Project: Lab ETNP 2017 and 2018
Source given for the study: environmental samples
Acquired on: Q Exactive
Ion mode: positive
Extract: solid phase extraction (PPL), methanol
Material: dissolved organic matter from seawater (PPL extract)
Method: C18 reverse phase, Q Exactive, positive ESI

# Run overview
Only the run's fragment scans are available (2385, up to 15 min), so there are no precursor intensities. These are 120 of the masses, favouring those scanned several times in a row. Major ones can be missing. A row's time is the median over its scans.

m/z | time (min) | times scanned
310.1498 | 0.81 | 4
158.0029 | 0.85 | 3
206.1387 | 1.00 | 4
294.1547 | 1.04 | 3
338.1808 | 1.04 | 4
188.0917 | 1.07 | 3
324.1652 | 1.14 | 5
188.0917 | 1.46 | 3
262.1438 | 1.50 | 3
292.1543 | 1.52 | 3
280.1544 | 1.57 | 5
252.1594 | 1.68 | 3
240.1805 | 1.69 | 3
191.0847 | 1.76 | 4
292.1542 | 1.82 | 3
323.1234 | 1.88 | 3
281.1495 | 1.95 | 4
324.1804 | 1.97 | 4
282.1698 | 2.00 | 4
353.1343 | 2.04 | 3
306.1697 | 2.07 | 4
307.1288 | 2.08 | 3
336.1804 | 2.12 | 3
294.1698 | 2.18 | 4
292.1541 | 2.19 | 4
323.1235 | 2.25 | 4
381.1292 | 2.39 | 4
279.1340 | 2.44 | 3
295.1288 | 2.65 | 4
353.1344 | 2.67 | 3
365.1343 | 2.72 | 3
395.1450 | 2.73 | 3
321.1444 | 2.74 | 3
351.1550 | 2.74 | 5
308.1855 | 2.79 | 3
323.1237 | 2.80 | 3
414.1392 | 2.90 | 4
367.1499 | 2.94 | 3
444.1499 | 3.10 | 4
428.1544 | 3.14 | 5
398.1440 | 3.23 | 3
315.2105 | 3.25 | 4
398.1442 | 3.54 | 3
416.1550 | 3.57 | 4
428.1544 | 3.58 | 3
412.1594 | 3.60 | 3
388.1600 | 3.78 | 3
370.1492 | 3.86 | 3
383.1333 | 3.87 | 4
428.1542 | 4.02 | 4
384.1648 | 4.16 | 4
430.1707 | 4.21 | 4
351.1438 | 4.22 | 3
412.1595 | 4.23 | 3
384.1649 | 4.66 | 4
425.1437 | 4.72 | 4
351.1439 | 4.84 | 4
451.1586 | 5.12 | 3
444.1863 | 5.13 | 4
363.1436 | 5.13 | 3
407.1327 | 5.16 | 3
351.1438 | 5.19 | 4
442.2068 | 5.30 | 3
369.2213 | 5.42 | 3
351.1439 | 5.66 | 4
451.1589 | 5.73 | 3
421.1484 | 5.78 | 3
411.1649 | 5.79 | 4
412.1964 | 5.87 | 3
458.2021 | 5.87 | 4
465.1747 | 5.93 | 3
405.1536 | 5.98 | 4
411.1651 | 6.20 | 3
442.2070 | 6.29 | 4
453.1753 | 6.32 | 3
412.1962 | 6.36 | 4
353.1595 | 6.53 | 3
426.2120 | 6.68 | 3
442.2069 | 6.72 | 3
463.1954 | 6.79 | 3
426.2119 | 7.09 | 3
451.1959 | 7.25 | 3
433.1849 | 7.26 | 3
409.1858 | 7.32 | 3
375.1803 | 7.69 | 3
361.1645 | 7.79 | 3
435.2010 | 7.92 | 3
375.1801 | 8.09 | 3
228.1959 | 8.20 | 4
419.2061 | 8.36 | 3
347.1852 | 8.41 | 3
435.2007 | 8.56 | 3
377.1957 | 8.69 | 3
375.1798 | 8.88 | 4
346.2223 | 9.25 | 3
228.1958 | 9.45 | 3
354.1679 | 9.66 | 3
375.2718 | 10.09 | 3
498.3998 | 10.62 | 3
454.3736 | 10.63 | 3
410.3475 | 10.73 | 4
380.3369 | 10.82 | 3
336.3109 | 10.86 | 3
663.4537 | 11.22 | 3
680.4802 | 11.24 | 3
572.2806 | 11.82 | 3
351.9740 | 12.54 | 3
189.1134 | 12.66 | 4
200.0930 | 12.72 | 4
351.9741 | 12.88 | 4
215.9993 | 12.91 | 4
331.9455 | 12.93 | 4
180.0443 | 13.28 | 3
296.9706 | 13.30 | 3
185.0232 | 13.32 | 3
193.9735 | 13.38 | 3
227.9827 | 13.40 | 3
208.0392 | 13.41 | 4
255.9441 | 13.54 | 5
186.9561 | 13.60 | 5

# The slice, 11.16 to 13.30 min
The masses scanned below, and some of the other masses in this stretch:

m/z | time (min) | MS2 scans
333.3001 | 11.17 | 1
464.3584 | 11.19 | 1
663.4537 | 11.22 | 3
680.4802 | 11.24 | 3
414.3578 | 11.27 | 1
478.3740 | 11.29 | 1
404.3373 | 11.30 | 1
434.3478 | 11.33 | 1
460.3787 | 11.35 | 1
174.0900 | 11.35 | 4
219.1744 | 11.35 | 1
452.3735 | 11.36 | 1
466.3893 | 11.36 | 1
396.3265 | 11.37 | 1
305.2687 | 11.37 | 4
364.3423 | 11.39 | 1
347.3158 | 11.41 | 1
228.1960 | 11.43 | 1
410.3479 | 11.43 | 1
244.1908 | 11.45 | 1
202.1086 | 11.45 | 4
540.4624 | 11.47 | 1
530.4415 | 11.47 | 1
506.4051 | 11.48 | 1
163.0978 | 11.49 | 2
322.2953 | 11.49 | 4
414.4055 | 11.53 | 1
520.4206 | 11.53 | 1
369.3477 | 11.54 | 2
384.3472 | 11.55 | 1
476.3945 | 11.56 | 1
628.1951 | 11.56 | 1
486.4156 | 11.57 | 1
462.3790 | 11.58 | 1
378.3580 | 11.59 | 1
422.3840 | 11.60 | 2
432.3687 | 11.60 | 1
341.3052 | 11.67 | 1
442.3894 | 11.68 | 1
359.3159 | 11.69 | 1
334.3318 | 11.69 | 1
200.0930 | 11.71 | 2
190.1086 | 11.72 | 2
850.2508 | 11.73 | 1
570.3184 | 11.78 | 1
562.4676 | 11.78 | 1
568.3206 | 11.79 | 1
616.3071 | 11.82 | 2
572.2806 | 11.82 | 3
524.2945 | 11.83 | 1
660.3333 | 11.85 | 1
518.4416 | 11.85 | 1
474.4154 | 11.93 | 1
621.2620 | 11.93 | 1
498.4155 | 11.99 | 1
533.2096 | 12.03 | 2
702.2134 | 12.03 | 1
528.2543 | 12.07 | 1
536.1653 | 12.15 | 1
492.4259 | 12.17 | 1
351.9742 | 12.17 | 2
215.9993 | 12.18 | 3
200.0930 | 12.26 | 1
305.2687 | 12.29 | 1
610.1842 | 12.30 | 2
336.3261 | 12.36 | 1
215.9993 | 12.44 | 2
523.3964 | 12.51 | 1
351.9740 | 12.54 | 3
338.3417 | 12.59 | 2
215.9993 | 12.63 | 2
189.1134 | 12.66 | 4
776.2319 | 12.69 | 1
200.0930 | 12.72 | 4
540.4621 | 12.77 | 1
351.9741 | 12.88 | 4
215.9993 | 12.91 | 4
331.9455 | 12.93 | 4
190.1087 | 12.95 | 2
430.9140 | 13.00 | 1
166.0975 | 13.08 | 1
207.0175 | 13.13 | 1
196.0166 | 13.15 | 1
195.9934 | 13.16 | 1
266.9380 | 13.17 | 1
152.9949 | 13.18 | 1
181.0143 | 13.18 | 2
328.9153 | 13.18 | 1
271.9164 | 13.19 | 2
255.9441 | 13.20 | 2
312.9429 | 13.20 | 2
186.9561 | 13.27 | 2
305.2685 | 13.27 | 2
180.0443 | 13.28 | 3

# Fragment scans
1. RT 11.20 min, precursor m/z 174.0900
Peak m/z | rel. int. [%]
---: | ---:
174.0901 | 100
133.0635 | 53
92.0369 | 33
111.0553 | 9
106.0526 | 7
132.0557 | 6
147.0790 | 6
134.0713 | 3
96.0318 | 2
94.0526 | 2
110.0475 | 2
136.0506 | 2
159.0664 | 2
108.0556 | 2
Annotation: Mass differences fit HCN to 147.0790. Small ions: 132.0557 C7H6N3+.

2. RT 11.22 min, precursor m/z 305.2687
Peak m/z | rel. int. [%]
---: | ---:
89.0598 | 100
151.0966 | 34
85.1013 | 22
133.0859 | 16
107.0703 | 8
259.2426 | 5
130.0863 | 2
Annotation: Likely 2-[2-(2-undecoxyethoxy)ethoxy]ethanol, CCCCCCCCCCCOCCOCCOCCO or a close isomer (C17H36O4, [M+H]+). (p = 0.71). Class: Organooxygen compounds.
Annotated peaks:
- 151.0966 C6H15O4+
- 107.0703 C4H11O3+
- 85.1013 C6H13+

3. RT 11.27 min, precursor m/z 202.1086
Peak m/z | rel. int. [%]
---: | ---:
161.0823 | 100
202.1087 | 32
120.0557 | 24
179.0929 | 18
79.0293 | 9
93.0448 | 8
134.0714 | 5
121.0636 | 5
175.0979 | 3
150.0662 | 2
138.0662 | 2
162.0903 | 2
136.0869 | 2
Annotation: The ion is C10H12N5+. (p = 0.99).
Annotated peaks:
- 202.1087 precursor
- 161.0823 C8H9N4+ (loss of C2H3N)
- 134.0714 C7H8N3+ (loss of C3H4N2)
- 120.0557 C6H6N3+ (loss of C4H6N2)
- 93.0448 C5H5N2+
- 79.0293 C4H3N2+

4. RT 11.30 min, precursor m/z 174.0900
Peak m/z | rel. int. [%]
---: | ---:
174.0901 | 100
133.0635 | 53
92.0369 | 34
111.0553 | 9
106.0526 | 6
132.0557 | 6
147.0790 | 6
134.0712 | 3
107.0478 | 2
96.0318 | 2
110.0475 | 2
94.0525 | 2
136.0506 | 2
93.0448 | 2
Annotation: Mass differences fit HCN to 147.0790. Small ions: 134.0712 C7H8N3+, 132.0557 C7H6N3+.

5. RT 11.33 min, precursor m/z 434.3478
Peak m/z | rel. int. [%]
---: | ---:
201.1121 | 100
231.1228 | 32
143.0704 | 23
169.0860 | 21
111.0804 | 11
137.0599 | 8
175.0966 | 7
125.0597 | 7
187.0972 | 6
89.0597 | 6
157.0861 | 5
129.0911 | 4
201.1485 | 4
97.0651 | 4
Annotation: C23H48NO6+; most likely C23H44O6 as [M+NH4]+. No structure assigned. (p = 0.87).
Annotated peaks:
- 231.1228 C11H19O5+
- 201.1121 C10H17O4+
- 187.0972 C9H15O4+
- 175.0966 C8H15O4+
- 169.0860 C9H13O3+
- 157.0861 C8H13O3+
- 143.0704 C7H11O3+
- 137.0599 C8H9O2+
- 129.0911 C7H13O2+
- 125.0597 C7H9O2+
- 111.0804 C7H11O+

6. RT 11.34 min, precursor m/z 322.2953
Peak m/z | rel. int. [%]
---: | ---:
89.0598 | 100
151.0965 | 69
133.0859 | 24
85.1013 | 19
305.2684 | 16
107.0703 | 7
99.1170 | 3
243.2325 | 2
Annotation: Tentatively 2-[2-(2-undecoxyethoxy)ethoxy]ethanol, CCCCCCCCCCCOCCOCCOCCO or a related isomer (C17H36O4, [M+NH4]+). (p = 0.69). Class: Organooxygen compounds.
Annotated peaks:
- 305.2684 C17H37O4+ (loss of NH3)
- 151.0965 C6H15O4+
- 107.0703 C4H11O3+
- 85.1013 C6H13+

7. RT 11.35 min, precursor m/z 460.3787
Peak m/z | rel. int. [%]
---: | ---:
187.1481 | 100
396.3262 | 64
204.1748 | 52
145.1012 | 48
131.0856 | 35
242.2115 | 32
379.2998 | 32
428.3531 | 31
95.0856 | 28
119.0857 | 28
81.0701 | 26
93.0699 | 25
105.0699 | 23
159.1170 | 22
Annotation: The ion is C29H50NO3+. (p = 0.99).
Annotated peaks:
- 428.3531 C28H46NO2+ (loss of CH4O)
- 396.3262 C27H42NO+
- 379.2998 C27H39O+
- 242.2115 C14H28NO2+
- 204.1748 C14H22N+
- 187.1481 C14H19+
- 159.1170 C12H15+
- 145.1012 C11H13+
- 131.0856 C10H11+
- 119.0857 C9H11+
- 105.0699 C8H9+
- 95.0856 C7H11+
- 93.0699 C7H9+
- 81.0701 C6H9+

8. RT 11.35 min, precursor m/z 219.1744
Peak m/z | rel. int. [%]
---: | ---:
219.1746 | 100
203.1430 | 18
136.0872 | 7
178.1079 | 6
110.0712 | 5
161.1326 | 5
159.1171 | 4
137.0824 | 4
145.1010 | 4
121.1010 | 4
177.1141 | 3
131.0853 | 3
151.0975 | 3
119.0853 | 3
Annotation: The ion is C15H23O+.

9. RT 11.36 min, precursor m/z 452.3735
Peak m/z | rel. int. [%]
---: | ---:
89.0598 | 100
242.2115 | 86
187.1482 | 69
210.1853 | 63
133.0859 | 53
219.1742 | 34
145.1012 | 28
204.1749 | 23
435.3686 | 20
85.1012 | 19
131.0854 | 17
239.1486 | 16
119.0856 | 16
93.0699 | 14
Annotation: Best ion formula, uncertain: C27H50NO4+. (p = 0.72).
Annotated peaks:
- 242.2115 C14H28NO2+
- 219.1742 C15H23O+
- 210.1853 C13H24NO+
- 204.1749 C14H22N+
- 187.1482 C14H19+
- 145.1012 C11H13+
- 131.0854 C10H11+
- 119.0856 C9H11+
- 93.0699 C7H9+
- 85.1012 C6H13+

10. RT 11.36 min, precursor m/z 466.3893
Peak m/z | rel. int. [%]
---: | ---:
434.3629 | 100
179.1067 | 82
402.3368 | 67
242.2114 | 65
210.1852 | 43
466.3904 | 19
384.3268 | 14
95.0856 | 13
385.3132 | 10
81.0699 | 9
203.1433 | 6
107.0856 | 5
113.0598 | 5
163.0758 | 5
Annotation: The ion is C28H52NO4+. (p = 1.00).
Annotated peaks:
- 466.3904 precursor
- 434.3629 C27H48NO3+ (loss of CH4O)
- 402.3368 C26H44NO2+
- 384.3268 C26H42NO+
- 242.2114 C14H28NO2+
- 210.1852 C13H24NO+
- 203.1433 C14H19O+
- 179.1067 C11H15O2+
- 163.0758 C10H11O2+
- 113.0598 C6H9O2+
- 107.0856 C8H11+
- 95.0856 C7H11+
- 81.0699 C6H9+

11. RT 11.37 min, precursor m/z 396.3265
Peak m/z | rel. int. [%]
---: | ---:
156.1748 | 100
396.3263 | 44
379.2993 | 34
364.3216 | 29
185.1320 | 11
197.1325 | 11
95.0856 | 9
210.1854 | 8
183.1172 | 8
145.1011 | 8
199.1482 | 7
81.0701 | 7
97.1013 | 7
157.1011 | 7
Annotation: Formula candidates: C27H42NO+, score 0.90. Top candidate: [M+H]+ of C27H41NO. If C27H42NO+: fragments: 379.2993 C27H39O+, 210.1854 C13H24NO+, 199.1482 C15H19+, 197.1325 C15H17+, 185.1320 C14H17+, 183.1172 C14H15+, 157.1011 C12H13+, 156.1748 C10H22N+, 145.1011 C11H13+, 97.1013 C7H13+, 95.0856 C7H11+, 81.0701 C6H9+. Mass differences fit NH3 to 379.2993.

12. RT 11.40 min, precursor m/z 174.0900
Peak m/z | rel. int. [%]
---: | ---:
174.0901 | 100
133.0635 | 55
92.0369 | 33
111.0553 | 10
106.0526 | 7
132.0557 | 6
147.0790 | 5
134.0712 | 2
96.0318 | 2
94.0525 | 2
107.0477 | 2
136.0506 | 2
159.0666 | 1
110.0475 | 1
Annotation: Mass differences fit HCN to 147.0790. Small ions: 132.0557 C7H6N3+.

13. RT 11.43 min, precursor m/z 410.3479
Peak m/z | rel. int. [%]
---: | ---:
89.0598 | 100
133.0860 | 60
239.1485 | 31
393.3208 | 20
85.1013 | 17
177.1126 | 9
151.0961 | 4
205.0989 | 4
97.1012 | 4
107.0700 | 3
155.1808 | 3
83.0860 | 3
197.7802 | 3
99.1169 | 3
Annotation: Tentatively 2-[2-[2-[2-(2-undecoxyethoxy)ethoxy]ethoxy]ethoxy]ethanol, CCCCCCCCCCCOCCOCCOCCOCCOCCO or a related isomer (C21H44O6, [M+NH4]+). (p = 0.66). Class: Organooxygen compounds.
Annotated peaks:
- 393.3208 C21H45O6+ (loss of NH3)
- 239.1485 C10H23O6+
- 151.0961 C6H15O4+
- 85.1013 C6H13+

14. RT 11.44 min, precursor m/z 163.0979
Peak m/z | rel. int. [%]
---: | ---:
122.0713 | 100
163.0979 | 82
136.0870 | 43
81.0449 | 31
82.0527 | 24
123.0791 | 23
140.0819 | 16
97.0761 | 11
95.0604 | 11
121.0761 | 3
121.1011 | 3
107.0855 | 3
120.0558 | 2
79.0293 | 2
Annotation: The ion is C8H11N4+. (p = 1.00).
Annotated peaks:
- 163.0979 precursor
- 136.0870 C7H10N3+ (loss of HCN)
- 123.0791 C6H9N3+•
- 122.0713 C6H8N3+ (loss of C2H3N)
- 97.0761 C5H9N2+ (loss of C3H2N2)
- 95.0604 C5H7N2+ (loss of C3H4N2)
- 81.0449 C4H5N2+ (loss of C4H6N2)

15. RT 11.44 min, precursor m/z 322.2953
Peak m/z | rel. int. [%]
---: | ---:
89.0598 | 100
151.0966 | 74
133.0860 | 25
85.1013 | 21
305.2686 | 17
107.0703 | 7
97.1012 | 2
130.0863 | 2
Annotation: Tentatively 2-[2-(2-undecoxyethoxy)ethoxy]ethanol, CCCCCCCCCCCOCCOCCOCCO or a related isomer (C17H36O4, [M+NH4]+). (p = 0.69). Class: Organooxygen compounds.
Annotated peaks:
- 305.2686 C17H37O4+ (loss of NH3)
- 151.0966 C6H15O4+
- 107.0703 C4H11O3+
- 85.1013 C6H13+

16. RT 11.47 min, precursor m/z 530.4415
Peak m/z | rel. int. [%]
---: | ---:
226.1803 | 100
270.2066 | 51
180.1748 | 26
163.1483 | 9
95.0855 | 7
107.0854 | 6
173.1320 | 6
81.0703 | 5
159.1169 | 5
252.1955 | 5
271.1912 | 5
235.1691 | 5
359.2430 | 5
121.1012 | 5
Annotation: The ion is C30H60NO6+. (p = 0.93).
Annotated peaks:
- 359.2430 C19H35O6+
- 271.1912 C15H27O4+
- 270.2066 C15H28NO3+
- 252.1955 C15H26NO2+
- 235.1691 C15H23O2+
- 226.1803 C13H24NO2+
- 180.1748 C12H22N+
- 173.1320 C13H17+
- 163.1483 C12H19+
- 159.1169 C12H15+
- 121.1012 C9H13+
- 107.0854 C8H11+
- 95.0855 C7H11+
- 81.0703 C6H9+

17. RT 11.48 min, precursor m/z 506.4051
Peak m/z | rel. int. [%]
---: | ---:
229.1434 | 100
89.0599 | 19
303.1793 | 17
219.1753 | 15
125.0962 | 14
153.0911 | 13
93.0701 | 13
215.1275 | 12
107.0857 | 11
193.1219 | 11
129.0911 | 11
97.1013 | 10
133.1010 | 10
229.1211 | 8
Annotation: Best ion formula, uncertain: C27H56NO7+. Another ion of the same compound would help confirm this. (p = 0.82).
Annotated peaks:
- 229.1434 C12H21O4+
- 219.1753 C15H23O+
- 215.1275 C11H19O4+
- 193.1219 C12H17O2+
- 153.0911 C9H13O2+
- 133.1010 C10H13+
- 129.0911 C7H13O2+
- 125.0962 C8H13O+
- 107.0857 C8H11+
- 97.1013 C7H13+
- 93.0701 C7H9+

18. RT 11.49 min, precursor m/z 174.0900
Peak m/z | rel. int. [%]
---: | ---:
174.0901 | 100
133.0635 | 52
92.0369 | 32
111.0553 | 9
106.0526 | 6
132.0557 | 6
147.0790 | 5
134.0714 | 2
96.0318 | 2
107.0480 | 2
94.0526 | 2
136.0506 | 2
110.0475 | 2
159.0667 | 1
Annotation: Mass differences fit HCN to 147.0790. Small ions: 132.0557 C7H6N3+.

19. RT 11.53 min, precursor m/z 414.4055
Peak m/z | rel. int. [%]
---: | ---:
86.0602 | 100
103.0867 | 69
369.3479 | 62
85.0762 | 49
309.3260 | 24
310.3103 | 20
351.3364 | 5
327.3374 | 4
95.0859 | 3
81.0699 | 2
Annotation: Formula candidates: C24H52N3O2+, score 0.55. Top candidate: [M+H]+ of C24H51N3O2. If C24H52N3O2+: peaks explained: 369.3479 C22H45N2O2+, 351.3364 C22H43N2O+, 310.3103 C20H40NO+, 309.3260 C20H41N2+, 103.0867 C4H11N2O+, 86.0602 C4H8NO+, 85.0762 C4H9N2+. Mass differences fit C2H7N to 369.3479.

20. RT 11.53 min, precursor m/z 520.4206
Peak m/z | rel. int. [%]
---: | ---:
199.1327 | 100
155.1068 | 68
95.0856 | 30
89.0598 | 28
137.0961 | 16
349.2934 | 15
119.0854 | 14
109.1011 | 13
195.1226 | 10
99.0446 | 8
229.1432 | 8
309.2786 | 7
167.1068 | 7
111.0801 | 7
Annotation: Best ion formula, uncertain: C28H58NO7+. A better scan would help confirm this. (p = 0.73).
Annotated peaks:
- 229.1432 C12H21O4+
- 199.1327 C11H19O3+
- 195.1226 C8H19O5+
- 167.1068 C10H15O2+
- 155.1068 C9H15O2+
- 137.0961 C9H13O+
- 119.0854 C9H11+
- 111.0801 C7H11O+
- 109.1011 C8H13+
- 99.0446 C5H7O2+
- 95.0856 C7H11+

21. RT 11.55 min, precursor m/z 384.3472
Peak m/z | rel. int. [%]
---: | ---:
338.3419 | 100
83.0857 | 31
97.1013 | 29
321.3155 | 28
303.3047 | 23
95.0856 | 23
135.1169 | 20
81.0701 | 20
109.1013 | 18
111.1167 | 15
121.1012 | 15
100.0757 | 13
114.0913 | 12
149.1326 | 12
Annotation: C23H46NO3+; most likely C23H45NO3 as [M+H]+. No structure assigned. (p = 0.98).
Annotated peaks:
- 338.3419 C22H44NO+ (loss of CH2O2)
- 321.3155 C22H41O+ (loss of CH5NO2)
- 303.3047 C22H39+
- 149.1326 C11H17+
- 135.1169 C10H15+
- 121.1012 C9H13+
- 114.0913 C6H12NO+
- 111.1167 C8H15+
- 109.1013 C8H13+
- 100.0757 C5H10NO+
- 97.1013 C7H13+
- 95.0856 C7H11+
- 83.0857 C6H11+
- 81.0701 C6H9+
Possible structures for C23H45NO3 [M+H]+ (probability):
- 23-amino-23-oxotricosanoic acid, NC(=O)CCCCCCCCCCCCCCCCCCCCCC(=O)O, p=14%
- other, p=86%

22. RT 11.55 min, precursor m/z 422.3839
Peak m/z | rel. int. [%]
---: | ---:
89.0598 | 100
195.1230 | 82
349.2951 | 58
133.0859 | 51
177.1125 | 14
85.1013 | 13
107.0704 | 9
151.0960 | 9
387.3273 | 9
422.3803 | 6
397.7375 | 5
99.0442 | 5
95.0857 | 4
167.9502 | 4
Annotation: C23H52NO5+; most likely C23H48O5 as [M+NH4]+. No structure assigned. (p = 0.92). Class: Organooxygen compounds.
Annotated peaks:
- 422.3803 precursor
- 349.2951 C19H41O5+ (loss of C4H11N)
- 195.1230 C8H19O5+
- 151.0960 C6H15O4+
- 107.0704 C4H11O3+
- 99.0442 C5H7O2+
- 95.0857 C7H11+
- 85.1013 C6H13+
Possible structures for C23H48O5 [M+NH4]+ (probability):
- 2-[2-[2-(2-pentadecoxyethoxy)ethoxy]ethoxy]ethanol, CCCCCCCCCCCCCCCOCCOCCOCCOCCO, p=52%
- other, p=48%

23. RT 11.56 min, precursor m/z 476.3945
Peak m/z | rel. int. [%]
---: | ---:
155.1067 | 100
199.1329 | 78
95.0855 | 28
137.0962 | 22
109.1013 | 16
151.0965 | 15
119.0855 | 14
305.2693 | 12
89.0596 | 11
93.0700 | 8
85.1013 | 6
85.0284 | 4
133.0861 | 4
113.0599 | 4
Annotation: Best ion formula, uncertain: C26H54NO6+. Another ion of the same compound would help confirm this. (p = 0.85).
Annotated peaks:
- 305.2693 C17H37O4+
- 199.1329 C11H19O3+
- 155.1067 C9H15O2+
- 151.0965 C6H15O4+
- 137.0962 C9H13O+
- 119.0855 C9H11+
- 113.0599 C6H9O2+
- 109.1013 C8H13+
- 95.0855 C7H11+
- 93.0700 C7H9+
- 85.1013 C6H13+
- 85.0284 C4H5O2+

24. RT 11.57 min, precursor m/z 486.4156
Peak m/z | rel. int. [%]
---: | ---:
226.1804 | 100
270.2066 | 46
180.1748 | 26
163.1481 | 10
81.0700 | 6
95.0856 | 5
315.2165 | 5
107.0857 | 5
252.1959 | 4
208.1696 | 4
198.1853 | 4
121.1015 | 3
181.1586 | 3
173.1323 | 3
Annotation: Best ion formula, uncertain: C28H56NO5+. (p = 0.63).
Annotated peaks:
- 315.2165 C17H31O5+
- 270.2066 C15H28NO3+
- 252.1959 C15H26NO2+
- 226.1804 C13H24NO2+
- 208.1696 C13H22NO+
- 198.1853 C12H24NO+
- 180.1748 C12H22N+
- 163.1481 C12H19+
- 107.0857 C8H11+
- 95.0856 C7H11+
- 81.0700 C6H9+

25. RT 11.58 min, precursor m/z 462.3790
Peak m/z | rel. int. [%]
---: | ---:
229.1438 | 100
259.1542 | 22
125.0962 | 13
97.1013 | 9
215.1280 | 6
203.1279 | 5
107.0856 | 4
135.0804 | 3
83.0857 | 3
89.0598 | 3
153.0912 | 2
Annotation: C25H52NO6+; most likely C25H48O6 as [M+NH4]+. No structure assigned. (p = 0.96). Class: Fatty Acyls.
Annotated peaks:
- 229.1438 C12H21O4+
- 215.1280 C11H19O4+
- 203.1279 C10H19O4+
- 125.0962 C8H13O+
- 97.1013 C7H13+

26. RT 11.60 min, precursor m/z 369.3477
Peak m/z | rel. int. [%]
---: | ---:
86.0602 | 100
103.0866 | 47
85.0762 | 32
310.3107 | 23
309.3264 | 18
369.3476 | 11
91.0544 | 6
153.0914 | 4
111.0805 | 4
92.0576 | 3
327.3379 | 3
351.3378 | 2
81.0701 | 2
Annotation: C22H45N2O2+; most likely C22H44N2O2 as [M+H]+. No structure assigned. (p = 0.97).
Annotated peaks:
- 369.3476 precursor
- 310.3107 C20H40NO+ (loss of C2H5NO)
- 309.3264 C20H41N2+ (loss of C2H4O2)
- 153.0914 C9H13O2+
- 103.0866 C4H11N2O+
- 91.0544 C7H7+
- 86.0602 C4H8NO+
- 85.0762 C4H9N2+
Possible structures for C22H44N2O2 [M+H]+ (probability):
- CCCCCCCCCCCCCCCCCC(=O)NCCNC(C)=O (in silico), p=17%
- other, p=83%

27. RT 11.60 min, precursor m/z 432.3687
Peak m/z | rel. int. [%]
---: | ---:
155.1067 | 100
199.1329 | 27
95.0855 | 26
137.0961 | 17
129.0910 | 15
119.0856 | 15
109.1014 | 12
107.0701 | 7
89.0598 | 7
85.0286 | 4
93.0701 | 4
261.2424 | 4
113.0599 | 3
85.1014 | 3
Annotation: Best ion formula, uncertain: C24H50NO5+. The call may need more than this one scan. (p = 0.56).
Annotated peaks:
- 199.1329 C11H19O3+
- 155.1067 C9H15O2+
- 137.0961 C9H13O+
- 129.0910 C7H13O2+
- 119.0856 C9H11+
- 109.1014 C8H13+
- 107.0701 C4H11O3+
- 95.0855 C7H11+
- 85.0286 C4H5O2+
Possible structures for C24H46O5 [M+NH4]+ (probability):
- 2-[2-(2-hydroxyethoxy)ethoxy]ethyl (Z)-octadec-9-enoate, CCCCCCCCC=CCCCCCCCC(=O)OCCOCCOCCO, p=27%
- other, p=73%

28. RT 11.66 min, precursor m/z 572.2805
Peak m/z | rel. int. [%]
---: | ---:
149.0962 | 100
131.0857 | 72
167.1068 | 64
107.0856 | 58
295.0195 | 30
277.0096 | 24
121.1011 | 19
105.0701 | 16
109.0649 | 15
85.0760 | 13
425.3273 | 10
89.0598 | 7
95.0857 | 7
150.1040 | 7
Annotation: Formula candidates: C26H42N3O11+, score 0.10. Small ions: 167.1068 C10H15O2+, 149.0962 C10H13O+, 131.0857 C10H11+, 121.1011 C9H13+, 109.0649 C7H9O+, 107.0856 C8H11+, 105.0701 C8H9+, 95.0857 C7H11+, 89.0598 C4H9O2+, 85.0760 C4H9N2+.

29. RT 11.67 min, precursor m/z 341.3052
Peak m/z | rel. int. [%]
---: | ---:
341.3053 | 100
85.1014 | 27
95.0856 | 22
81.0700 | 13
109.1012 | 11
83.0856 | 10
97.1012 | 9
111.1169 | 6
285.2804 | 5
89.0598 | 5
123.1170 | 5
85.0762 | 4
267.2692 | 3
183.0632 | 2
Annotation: The ion is C21H41O3+. (p = 1.00). Class: Glycerolipids.
Annotated peaks:
- 341.3053 precursor
- 267.2692 C18H35O+ (loss of C3H6O2)
- 123.1170 C9H15+
- 111.1169 C8H15+
- 109.1012 C8H13+
- 97.1012 C7H13+
- 95.0856 C7H11+
- 85.1014 C6H13+
- 83.0856 C6H11+
- 81.0700 C6H9+

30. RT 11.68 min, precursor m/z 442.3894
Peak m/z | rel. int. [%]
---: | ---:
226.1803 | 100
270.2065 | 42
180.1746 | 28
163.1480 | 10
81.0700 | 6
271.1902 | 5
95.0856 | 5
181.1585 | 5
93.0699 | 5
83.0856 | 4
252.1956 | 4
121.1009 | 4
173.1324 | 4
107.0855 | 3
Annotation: The ion is C26H52NO4+. (p = 0.94).
Annotated peaks:
- 271.1902 C15H27O4+
- 270.2065 C15H28NO3+
- 226.1803 C13H24NO2+
- 181.1585 C12H21O+
- 180.1746 C12H22N+
- 163.1480 C12H19+
- 95.0856 C7H11+
- 93.0699 C7H9+
- 81.0700 C6H9+

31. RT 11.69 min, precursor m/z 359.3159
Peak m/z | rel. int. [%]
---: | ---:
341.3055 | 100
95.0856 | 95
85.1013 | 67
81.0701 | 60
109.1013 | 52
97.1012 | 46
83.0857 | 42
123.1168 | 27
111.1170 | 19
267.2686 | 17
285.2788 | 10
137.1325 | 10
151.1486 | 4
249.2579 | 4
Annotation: C21H42O4, [M+H]+: MG 18:0 or an isomer (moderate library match). (monoacylglycerol).
Annotated peaks:
- 341.3055 C21H41O3+ (loss of H2O)
- 285.2788 C18H37O2+ (loss of C3H6O2)
- 267.2686 C18H35O+ (loss of C3H8O3)
- 249.2579 C18H33+
- 151.1486 C11H19+
- 137.1325 C10H17+
- 123.1168 C9H15+
- 111.1170 C8H15+
- 109.1013 C8H13+
- 97.1012 C7H13+
- 95.0856 C7H11+
- 85.1013 C6H13+
- 83.0857 C6H11+
- 81.0701 C6H9+

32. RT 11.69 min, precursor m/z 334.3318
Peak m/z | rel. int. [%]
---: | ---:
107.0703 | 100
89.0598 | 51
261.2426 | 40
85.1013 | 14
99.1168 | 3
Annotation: Tentatively 2-(2-pentadecoxyethoxy)ethanol, CCCCCCCCCCCCCCCOCCOCCO or a related isomer (C19H40O3, [M+NH4]+). (p = 0.52).
Annotated peaks:
- 261.2426 C15H33O3+ (loss of C4H11N)
- 107.0703 C4H11O3+
- 85.1013 C6H13+
Possible structures for C19H40O3 [M+NH4]+ (probability):
- 2-(2-pentadecoxyethoxy)ethanol, CCCCCCCCCCCCCCCOCCOCCO, p=30%
- CC(C)CCCCCCCCCCCCOCCOCCO (in silico), p=6%
- 2-[2-(3,7,11-trimethyldodecoxy)ethoxy]ethanol, CC(C)CCCC(C)CCCC(C)CCOCCOCCO, p=3%
- other, p=61%

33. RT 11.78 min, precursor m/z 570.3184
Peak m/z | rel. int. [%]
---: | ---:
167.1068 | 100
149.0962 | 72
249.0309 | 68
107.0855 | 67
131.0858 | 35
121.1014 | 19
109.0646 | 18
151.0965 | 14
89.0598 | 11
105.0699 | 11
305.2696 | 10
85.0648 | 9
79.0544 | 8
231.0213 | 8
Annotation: Formula candidates: C29H49NO8P+, score 0.37. Small ions: 167.1068 C10H15O2+, 151.0965 C6H15O4+, 149.0962 C10H13O+, 131.0858 C10H11+, 121.1014 C9H13+, 109.0646 C7H9O+, 107.0855 C8H11+, 105.0699 C8H9+, 89.0598 C4H9O2+, 85.0648 C5H9O+, 79.0544 C6H7+.

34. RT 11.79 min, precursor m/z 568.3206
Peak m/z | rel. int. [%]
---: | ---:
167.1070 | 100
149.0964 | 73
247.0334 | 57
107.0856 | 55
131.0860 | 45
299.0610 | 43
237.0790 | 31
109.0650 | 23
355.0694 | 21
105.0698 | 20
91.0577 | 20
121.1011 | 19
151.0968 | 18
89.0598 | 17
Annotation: Small ions: 167.1070 C10H15O2+, 151.0968 C6H15O4+, 149.0964 C10H13O+, 131.0860 C10H11+, 121.1011 C9H13+, 109.0650 C7H9O+, 107.0856 C8H11+, 105.0698 C8H9+, 89.0598 C4H9O2+.

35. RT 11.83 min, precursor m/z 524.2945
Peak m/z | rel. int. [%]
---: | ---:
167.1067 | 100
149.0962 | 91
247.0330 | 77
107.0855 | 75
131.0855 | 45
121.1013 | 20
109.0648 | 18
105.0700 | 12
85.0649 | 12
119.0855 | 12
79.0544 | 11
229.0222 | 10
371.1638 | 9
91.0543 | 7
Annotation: Small ions: 167.1067 C10H15O2+, 149.0962 C10H13O+, 131.0855 C10H11+, 121.1013 C9H13+, 119.0855 C9H11+, 109.0648 C7H9O+, 107.0855 C8H11+, 105.0700 C8H9+, 91.0543 C7H7+, 85.0649 C5H9O+, 79.0544 C6H7+.

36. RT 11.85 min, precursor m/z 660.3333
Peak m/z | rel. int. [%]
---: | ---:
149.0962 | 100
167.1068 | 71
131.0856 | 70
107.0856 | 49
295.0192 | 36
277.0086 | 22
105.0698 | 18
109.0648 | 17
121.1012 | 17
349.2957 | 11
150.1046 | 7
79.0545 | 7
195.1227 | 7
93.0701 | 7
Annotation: Formula candidates: C26H56NNaO14P+, score 0.09. Small ions: 167.1068 C10H15O2+, 149.0962 C10H13O+, 131.0856 C10H11+, 121.1012 C9H13+, 109.0648 C7H9O+, 107.0856 C8H11+, 105.0698 C8H9+, 93.0701 C7H9+, 79.0545 C6H7+.

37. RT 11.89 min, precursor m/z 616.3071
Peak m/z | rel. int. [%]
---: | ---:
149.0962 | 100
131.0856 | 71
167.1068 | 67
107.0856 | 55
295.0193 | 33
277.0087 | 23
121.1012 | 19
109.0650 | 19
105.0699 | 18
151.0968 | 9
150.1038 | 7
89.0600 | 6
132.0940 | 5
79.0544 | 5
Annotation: Formula candidates: C28H46N3O12+, score 0.12. Small ions: 167.1068 C10H15O2+, 151.0968 C6H15O4+, 149.0962 C10H13O+, 131.0856 C10H11+, 121.1012 C9H13+, 109.0650 C7H9O+, 107.0856 C8H11+, 105.0699 C8H9+, 89.0600 C4H9O2+, 79.0544 C6H7+.

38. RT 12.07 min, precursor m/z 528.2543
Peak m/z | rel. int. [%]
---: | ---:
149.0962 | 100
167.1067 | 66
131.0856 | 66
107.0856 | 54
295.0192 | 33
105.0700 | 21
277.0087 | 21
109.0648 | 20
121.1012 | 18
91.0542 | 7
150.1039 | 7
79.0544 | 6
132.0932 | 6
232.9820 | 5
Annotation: Small ions: 167.1067 C10H15O2+, 149.0962 C10H13O+, 131.0856 C10H11+, 121.1012 C9H13+, 109.0648 C7H9O+, 107.0856 C8H11+, 105.0700 C8H9+, 91.0542 C7H7+, 79.0544 C6H7+.

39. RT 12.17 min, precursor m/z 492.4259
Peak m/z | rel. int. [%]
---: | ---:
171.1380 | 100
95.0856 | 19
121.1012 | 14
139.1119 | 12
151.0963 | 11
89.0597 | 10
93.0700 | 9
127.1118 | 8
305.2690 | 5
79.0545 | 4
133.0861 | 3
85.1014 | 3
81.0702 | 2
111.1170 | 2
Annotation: Best ion formula, uncertain: C27H58NO6+. Another ion of the same compound would help confirm this. (p = 0.78).
Annotated peaks:
- 305.2690 C17H37O4+
- 171.1380 C10H19O2+
- 151.0963 C6H15O4+
- 139.1119 C9H15O+
- 127.1118 C8H15O+
- 121.1012 C9H13+
- 95.0856 C7H11+
- 93.0700 C7H9+
- 79.0545 C6H7+

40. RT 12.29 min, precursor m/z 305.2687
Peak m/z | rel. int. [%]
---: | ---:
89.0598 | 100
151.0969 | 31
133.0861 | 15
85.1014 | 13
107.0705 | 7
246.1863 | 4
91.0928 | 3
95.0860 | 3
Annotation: Tentatively 2-[2-(2-undecoxyethoxy)ethoxy]ethanol, CCCCCCCCCCCOCCOCCOCCO or a related isomer (C17H36O4, [M+H]+). (p = 0.62). Class: Organooxygen compounds.
Annotated peaks:
- 151.0969 C6H15O4+
- 107.0705 C4H11O3+
- 85.1014 C6H13+

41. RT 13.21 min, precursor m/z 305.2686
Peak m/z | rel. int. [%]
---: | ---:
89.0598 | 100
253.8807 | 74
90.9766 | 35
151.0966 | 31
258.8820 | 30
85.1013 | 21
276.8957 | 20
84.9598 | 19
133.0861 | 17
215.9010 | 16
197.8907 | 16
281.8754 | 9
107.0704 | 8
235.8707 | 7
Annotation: The ion is C17H37O4+. A better scan would help confirm this. Some main peaks are unassigned, so the spectrum may be mixed.

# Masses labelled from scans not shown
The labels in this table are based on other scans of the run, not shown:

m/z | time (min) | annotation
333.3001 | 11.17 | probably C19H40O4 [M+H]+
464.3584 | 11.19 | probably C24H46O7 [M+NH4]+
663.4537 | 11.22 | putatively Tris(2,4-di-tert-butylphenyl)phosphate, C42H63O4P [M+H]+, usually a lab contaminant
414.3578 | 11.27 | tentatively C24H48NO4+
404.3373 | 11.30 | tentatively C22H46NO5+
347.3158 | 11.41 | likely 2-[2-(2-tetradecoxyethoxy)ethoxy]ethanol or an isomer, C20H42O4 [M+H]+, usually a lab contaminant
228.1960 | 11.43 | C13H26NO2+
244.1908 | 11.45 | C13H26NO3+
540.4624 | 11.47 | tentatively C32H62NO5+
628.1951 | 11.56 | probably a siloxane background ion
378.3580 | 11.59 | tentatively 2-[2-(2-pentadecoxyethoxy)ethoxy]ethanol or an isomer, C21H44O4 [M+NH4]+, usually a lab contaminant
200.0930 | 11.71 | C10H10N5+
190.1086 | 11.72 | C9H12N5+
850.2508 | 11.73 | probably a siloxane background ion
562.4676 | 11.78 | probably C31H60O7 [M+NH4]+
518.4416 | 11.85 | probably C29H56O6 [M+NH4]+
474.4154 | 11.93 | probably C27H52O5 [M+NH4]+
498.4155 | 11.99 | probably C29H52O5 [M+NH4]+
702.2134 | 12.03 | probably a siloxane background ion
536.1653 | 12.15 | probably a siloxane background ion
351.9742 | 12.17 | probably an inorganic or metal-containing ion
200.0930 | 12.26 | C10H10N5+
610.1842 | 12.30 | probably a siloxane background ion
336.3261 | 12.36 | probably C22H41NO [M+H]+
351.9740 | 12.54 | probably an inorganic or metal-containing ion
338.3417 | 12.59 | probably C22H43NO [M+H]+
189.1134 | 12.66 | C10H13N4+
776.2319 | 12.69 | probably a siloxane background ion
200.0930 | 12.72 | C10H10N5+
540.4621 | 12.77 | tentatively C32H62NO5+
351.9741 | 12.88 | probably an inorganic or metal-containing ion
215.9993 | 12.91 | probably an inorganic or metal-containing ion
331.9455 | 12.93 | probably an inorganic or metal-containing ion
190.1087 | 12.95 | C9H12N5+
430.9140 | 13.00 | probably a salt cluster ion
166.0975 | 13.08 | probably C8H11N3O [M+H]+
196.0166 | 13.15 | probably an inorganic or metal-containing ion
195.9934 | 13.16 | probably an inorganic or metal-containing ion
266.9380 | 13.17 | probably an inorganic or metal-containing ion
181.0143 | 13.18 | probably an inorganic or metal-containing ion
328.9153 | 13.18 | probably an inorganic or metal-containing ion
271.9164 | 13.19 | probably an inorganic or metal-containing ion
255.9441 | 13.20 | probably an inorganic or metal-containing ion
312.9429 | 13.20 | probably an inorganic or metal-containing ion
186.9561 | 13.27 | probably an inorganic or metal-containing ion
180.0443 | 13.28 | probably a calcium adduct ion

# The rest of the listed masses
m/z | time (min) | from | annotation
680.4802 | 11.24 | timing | probably [M+NH4]+ of the molecule that gives 663.4537 (putatively Tris(2,4-di-tert-butylphenyl)phosphate), usually a lab contaminant
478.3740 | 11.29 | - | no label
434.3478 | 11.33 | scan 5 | probably C23H44O6 [M+NH4]+
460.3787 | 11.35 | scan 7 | C29H50NO3+
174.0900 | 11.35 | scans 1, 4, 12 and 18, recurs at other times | no label (perhaps background, or a peak's tail)
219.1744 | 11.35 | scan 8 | probably C15H23O+
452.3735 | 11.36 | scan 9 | tentatively C27H50NO4+
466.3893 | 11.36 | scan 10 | C28H52NO4+
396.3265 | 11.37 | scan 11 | no label
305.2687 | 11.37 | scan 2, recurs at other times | likely 2-[2-(2-undecoxyethoxy)ethoxy]ethanol or an isomer, C17H36O4 [M+H]+, usually a lab contaminant (perhaps background, or a peak's tail)
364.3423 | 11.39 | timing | probably [M+NH4]+ of the molecule that gives 347.3158 (likely 2-[2-(2-tetradecoxyethoxy)ethoxy]ethanol or an isomer), usually a lab contaminant
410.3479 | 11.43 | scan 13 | tentatively 2-[2-[2-[2-(2-undecoxyethoxy)ethoxy]ethoxy]ethoxy]ethanol or an isomer, C21H44O6 [M+NH4]+, usually a lab contaminant
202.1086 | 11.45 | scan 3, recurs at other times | C10H12N5+ (perhaps background, or a peak's tail)
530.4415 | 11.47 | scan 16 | C30H60NO6+
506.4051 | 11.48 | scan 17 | tentatively C27H56NO7+
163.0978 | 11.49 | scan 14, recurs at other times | C8H11N4+ (perhaps background, or a peak's tail)
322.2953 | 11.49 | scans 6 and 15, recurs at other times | tentatively 2-[2-(2-undecoxyethoxy)ethoxy]ethanol or an isomer, C17H36O4 [M+NH4]+, usually a lab contaminant (perhaps background, or a peak's tail)
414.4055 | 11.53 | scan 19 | no label
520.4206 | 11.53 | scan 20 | tentatively C28H58NO7+
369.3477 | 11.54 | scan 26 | probably C22H44N2O2 [M+H]+
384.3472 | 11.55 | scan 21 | probably C23H45NO3 [M+H]+
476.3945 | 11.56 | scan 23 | tentatively C26H54NO6+
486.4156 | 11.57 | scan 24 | tentatively C28H56NO5+
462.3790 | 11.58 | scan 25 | probably C25H48O6 [M+NH4]+
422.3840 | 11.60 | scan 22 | probably C23H48O5 [M+NH4]+
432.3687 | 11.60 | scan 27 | tentatively C24H50NO5+
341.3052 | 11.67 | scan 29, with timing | probably [M+H-H2O]+ of the molecule that gives 359.3159 (tentatively MG 18:0 or an isomer)
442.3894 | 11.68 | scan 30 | C26H52NO4+
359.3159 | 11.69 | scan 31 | tentatively MG 18:0 or an isomer, C21H42O4 [M+H]+
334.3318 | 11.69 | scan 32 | tentatively 2-(2-pentadecoxyethoxy)ethanol or an isomer, C19H40O3 [M+NH4]+, usually a lab contaminant
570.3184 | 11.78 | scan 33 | no label
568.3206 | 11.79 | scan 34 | no label
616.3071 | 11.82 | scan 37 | no label
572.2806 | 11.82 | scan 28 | no label
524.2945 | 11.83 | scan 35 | no label
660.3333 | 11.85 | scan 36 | no label
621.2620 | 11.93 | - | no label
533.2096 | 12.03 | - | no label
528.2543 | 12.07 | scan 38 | no label
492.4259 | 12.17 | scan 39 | tentatively C27H58NO6+
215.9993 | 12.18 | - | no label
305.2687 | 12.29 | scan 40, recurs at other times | tentatively 2-[2-(2-undecoxyethoxy)ethoxy]ethanol or an isomer, C17H36O4 [M+H]+, usually a lab contaminant (perhaps background, or a peak's tail)
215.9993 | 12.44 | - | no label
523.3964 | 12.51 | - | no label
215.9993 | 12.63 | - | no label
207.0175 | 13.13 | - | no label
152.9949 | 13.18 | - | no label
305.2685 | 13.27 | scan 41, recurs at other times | probably C17H37O4+ (the spectrum may be mixed) (perhaps background, or a peak's tail)

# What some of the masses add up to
- At 11.22 min, 2 masses probably come from one molecule, putatively Tris(2,4-di-tert-butylphenyl)phosphate (C42H63O4P), usually a lab contaminant: 663.4537 [M+H]+ and 680.4802 [M+NH4]+.
- At 11.41 min, 2 masses probably come from one molecule, likely 2-[2-(2-tetradecoxyethoxy)ethoxy]ethanol or an isomer (C20H42O4), usually a lab contaminant: 347.3158 [M+H]+ and 364.3423 [M+NH4]+.
- At 11.69 min, 2 masses probably come from one molecule, tentatively MG 18:0 or an isomer (C21H42O4): 359.3159 [M+H]+ and 341.3052 [M+H-H2O]+.